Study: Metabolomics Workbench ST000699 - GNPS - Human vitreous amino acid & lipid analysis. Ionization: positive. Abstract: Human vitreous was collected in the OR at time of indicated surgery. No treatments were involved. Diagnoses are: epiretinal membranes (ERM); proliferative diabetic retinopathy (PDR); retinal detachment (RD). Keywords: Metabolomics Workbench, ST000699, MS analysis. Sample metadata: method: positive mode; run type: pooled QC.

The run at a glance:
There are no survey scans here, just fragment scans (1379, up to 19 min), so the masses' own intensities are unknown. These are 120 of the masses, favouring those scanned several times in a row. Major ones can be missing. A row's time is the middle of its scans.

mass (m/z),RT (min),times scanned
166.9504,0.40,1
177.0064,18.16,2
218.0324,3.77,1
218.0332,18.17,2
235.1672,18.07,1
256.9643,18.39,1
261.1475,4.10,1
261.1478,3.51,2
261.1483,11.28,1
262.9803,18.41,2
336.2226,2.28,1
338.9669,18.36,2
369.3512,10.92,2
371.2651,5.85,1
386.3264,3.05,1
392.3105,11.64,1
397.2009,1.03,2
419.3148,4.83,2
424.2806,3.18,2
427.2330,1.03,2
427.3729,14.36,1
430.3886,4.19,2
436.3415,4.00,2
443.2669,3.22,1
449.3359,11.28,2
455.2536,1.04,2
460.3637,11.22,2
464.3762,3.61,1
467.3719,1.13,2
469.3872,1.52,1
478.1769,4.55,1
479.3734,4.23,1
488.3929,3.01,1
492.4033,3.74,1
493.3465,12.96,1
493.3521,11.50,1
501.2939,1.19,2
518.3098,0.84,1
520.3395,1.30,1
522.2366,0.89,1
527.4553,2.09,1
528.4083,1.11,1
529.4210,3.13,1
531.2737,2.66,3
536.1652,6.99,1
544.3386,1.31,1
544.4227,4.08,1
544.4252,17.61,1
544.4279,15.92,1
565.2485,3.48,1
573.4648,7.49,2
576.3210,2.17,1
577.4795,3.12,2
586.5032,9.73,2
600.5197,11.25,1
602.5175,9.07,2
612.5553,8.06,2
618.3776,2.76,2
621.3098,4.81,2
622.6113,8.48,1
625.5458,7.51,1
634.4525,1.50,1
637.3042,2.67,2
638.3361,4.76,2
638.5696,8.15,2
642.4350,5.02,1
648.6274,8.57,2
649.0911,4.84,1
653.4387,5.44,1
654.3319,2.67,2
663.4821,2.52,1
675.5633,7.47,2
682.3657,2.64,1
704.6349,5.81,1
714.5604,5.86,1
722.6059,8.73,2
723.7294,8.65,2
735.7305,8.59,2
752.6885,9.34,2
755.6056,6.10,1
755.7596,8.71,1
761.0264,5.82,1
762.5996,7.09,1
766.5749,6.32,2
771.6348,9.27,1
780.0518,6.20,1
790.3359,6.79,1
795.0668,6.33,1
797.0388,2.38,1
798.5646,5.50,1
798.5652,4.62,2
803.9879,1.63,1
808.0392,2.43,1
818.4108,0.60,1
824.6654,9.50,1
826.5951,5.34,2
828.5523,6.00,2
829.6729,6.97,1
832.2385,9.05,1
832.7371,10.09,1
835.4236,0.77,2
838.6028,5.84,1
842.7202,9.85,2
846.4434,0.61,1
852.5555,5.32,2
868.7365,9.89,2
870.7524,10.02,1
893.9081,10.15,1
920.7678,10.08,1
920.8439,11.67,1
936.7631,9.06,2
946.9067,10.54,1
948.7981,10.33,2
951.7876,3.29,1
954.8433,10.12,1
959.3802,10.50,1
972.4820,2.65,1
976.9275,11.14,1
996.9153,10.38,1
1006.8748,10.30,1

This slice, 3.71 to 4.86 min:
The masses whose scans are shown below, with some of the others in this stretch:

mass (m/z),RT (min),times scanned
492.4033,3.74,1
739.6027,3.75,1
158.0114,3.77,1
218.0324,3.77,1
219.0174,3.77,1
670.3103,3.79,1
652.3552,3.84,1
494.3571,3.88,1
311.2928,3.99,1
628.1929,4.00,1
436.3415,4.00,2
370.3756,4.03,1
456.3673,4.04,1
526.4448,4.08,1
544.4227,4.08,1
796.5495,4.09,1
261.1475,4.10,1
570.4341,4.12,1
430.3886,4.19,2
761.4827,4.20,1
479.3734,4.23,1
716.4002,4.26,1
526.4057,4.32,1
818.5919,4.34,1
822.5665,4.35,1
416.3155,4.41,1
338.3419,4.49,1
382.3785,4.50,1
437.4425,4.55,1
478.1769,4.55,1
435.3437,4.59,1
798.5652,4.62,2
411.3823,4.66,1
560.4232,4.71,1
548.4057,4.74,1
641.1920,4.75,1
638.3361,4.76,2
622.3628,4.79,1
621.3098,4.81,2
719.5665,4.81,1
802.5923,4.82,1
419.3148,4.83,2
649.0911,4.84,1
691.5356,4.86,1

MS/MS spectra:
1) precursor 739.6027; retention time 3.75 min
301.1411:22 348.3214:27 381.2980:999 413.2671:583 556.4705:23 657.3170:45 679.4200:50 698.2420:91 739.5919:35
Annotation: Ion formula probably C42H84NaO8+. Estimated probability 0.81.

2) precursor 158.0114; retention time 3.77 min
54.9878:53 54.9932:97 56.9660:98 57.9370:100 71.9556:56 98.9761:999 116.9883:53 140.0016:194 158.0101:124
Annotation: Likely inorganic or metal-containing ion. Estimated probability 0.80.

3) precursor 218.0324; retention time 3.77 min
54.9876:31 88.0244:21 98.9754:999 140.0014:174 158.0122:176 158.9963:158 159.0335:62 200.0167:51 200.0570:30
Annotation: Likely calcium adduct ion: CaC6H12NO5+. Estimated probability 0.62.

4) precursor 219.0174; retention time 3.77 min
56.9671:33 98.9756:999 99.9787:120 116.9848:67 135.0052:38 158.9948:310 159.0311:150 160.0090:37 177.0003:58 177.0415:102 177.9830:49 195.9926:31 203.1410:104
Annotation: Likely metal adduct ion. Estimated probability 0.66.

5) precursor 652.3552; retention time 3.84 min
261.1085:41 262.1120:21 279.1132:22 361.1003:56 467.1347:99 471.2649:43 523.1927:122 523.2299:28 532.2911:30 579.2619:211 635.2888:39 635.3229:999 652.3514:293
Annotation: Ion formula probably C34H56NO7P2+. Estimated probability 0.57.
Fragment ions: 652.3514 precursor; 635.3229 C34H53O7P2+; 579.2619 C30H45O7P2+

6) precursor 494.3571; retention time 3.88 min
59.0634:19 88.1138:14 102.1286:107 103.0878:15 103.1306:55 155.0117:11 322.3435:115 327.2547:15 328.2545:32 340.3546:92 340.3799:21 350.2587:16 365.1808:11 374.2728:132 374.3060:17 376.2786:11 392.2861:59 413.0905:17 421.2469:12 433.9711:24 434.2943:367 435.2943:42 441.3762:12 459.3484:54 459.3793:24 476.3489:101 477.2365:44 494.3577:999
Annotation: Ion formula probably C25H53NO6P+. A better scan would help confirm this.

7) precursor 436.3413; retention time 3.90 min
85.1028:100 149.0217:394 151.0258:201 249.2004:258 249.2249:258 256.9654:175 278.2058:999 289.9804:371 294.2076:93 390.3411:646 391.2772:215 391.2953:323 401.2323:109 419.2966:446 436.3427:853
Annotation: Ion formula probably C26H46NO4+.

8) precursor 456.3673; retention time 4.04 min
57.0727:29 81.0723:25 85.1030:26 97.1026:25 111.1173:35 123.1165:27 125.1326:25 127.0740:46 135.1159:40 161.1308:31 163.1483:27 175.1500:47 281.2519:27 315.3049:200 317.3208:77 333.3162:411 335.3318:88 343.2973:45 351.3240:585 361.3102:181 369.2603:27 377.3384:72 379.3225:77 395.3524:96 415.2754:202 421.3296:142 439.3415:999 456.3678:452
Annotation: Ion C26H50NO5+, likely [M+NH4]+ of C26H46O5; structure open. Estimated probability 0.88.
Fragment ions: 456.3678 precursor; 439.3415 C26H47O5+; 421.3296 C26H45O4+; 395.3524 C25H47O3+; 379.3225 C24H43O3+; 361.3102 C24H41O2+; 351.3240 C23H43O2+; 335.3318 C23H43O+; 333.3162 C23H41O+; 317.3208 C23H41+; 315.3049 C23H39+
Structure candidates for C26H46O5 [M+NH4]+, most likely first: CCCCCCCCCCCCCCCCCC=C1CC(CO)(COC(C)=O)OC1=O 0.23; not listed 0.77

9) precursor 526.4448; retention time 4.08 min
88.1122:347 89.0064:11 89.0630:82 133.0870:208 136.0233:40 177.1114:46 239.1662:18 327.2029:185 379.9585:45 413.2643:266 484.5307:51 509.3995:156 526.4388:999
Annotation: Small ions: 133.0870 C6H13O3+, 88.1122 C5H14N+. No formula scored well. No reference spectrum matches.

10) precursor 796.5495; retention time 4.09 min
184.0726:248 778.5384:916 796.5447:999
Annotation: Ion C44H79NO9P+, likely [M+H]+ of C44H78NO9P; structure open. Estimated probability 0.76.
Fragment ions: 796.5447 precursor; 778.5384 C44H77NO8P+; 184.0726 C5H15NO4P+

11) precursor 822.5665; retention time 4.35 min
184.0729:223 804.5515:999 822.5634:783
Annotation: Ion C46H81NO9P+, likely [M+H]+ of C46H80NO9P; structure open. Estimated probability 0.95. Class: Glycerophospholipids.
Fragment ions: 822.5634 precursor; 804.5515 C46H79NO8P+; 184.0729 C5H15NO4P+

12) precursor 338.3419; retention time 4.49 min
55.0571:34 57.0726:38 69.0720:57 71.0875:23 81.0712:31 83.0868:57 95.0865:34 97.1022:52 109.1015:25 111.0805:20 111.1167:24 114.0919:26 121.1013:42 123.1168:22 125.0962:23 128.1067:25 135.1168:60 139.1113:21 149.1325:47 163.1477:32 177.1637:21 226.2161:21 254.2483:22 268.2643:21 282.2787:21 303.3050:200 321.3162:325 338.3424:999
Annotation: [M+H]+ of FA 22:1 amide, C22H43NO; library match, given at the level the spectrum supports. Class: fatty acid amide.
Fragment ions: 338.3424 precursor; 321.3162 C22H41O+; 303.3050 C22H39+; 254.2483 C16H32NO+; 226.2161 C14H28NO+; 177.1637 C13H21+; 163.1477 C12H19+; 149.1325 C11H17+; 139.1113 C9H15O+; 135.1168 C10H15+; 128.1067 C7H14NO+; 125.0962 C8H13O+; 123.1168 C9H15+; 121.1013 C9H13+; 114.0919 C6H12NO+; 111.1167 C8H15+; 111.0805 C7H11O+; 109.1015 C8H13+; 97.1022 C7H13+; 95.0865 C7H11+; 83.0868 C6H11+; 81.0712 C6H9+

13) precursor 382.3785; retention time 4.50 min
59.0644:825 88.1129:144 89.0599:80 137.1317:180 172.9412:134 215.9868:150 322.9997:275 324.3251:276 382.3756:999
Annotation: Small ions: 89.0599 C4H9O2+, 88.1129 C5H14N+. No formula scored well. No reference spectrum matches.

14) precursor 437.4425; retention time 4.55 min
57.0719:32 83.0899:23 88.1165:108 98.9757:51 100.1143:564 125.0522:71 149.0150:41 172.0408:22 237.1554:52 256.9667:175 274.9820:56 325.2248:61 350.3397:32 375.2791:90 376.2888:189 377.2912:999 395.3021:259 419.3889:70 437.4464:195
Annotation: Ion C28H57N2O+, likely [M+H]+ of C28H56N2O; structure open.

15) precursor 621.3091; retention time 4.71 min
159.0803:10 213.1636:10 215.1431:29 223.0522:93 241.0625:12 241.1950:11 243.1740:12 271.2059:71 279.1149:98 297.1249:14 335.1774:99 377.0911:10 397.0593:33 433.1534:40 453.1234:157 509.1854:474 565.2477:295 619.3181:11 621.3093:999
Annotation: Ion C33H51O7P2+, likely [M+H]+ of C33H50O7P2; structure open. Estimated probability 0.95. Class: Benzene and substituted derivatives.
Fragment ions: 621.3093 precursor; 565.2477 C29H43O7P2+; 509.1854 C25H35O7P2+; 453.1234 C21H27O7P2+; 433.1534 C19H31O7P2+; 397.0593 C17H19O7P2+; 279.1149 C15H20O3P+; 271.2059 C19H27O+; 223.0522 C11H12O3P+; 215.1431 C15H19O+

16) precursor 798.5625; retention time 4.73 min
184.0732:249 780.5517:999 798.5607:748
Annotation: Ion C44H81NO9P+, likely [M+H]+ of C44H80NO9P; structure open. Estimated probability 0.89. Class: Glycerophospholipids.
Fragment ions: 798.5607 precursor; 780.5517 C44H79NO8P+; 184.0732 C5H15NO4P+

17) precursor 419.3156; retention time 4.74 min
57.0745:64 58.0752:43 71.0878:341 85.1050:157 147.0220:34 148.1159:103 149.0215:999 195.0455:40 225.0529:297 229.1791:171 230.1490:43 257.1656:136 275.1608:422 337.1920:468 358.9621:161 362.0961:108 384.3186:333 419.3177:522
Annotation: Ion C26H43O4+, likely [M+H]+ of C26H42O4; structure open.

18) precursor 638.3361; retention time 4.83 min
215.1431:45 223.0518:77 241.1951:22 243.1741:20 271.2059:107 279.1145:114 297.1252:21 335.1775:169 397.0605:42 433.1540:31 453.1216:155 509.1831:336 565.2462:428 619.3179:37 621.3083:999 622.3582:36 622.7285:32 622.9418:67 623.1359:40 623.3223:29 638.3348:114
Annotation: Comes out with scan 15, and the two masses fit one molecule, C33H50O7P2, as [M+H]+ there and [M+NH4]+ here. That would make the ion C33H54NO7P2+.
Fragment ions: 638.3348 precursor; 621.3083 C33H51O7P2+; 565.2462 C29H43O7P2+; 509.1831 C25H35O7P2+; 453.1216 C21H27O7P2+; 397.0605 C17H19O7P2+; 271.2059 C19H27O+; 223.0518 C11H12O3P+; 215.1431 C15H19O+
Structure candidates for C33H50O7P2 [M+NH4]+, most likely first: CC(C)(C)c1ccc(OP2OCC3(CO2)COP(=O)(Oc2ccc(C(C)(C)C)cc2C(C)(C)C)OC3)c(C(C)(C)C)c1 0.30; not listed 0.70

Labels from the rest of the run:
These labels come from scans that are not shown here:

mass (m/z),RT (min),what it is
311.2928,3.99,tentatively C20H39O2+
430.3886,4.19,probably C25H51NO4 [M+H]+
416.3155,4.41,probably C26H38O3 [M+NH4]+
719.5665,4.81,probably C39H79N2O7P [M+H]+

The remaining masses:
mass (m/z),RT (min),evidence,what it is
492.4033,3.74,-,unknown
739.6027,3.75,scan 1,tentatively C42H84NaO8+
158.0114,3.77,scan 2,probably an inorganic or metal-containing ion
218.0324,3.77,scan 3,probably a calcium adduct ion
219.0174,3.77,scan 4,probably a metal adduct ion
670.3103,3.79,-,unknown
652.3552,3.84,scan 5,tentatively C34H56NO7P2+
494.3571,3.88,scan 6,tentatively C25H53NO6P+
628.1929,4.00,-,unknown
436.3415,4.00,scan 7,tentatively C26H46NO4+
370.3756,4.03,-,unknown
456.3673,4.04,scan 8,probably C26H46O5 [M+NH4]+
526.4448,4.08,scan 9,unknown
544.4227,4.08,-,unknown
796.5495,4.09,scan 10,probably C44H78NO9P [M+H]+
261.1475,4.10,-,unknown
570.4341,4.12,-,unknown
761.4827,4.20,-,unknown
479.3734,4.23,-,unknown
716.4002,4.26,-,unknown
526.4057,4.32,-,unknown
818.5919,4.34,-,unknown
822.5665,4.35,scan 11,probably C46H80NO9P [M+H]+
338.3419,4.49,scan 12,"putatively FA 22:1 amide, C22H43NO [M+H]+, usually a lab contaminant"
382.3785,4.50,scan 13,unknown
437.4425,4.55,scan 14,probably C28H56N2O [M+H]+
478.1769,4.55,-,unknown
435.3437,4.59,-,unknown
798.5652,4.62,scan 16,probably C44H80NO9P [M+H]+
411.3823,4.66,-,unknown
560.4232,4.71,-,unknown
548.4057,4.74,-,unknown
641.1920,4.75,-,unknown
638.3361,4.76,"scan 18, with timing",probably [M+NH4]+ of the molecule that gives 621.3098 (C33H50O7P2)
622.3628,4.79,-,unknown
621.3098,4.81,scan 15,probably C33H50O7P2 [M+H]+
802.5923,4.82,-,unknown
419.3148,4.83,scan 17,probably C26H42O4 [M+H]+
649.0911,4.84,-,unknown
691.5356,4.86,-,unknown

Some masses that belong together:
- At 4.81 min, 2 masses probably come from one molecule, C33H50O7P2: 621.3098 [M+H]+ and 638.3361 [M+NH4]+.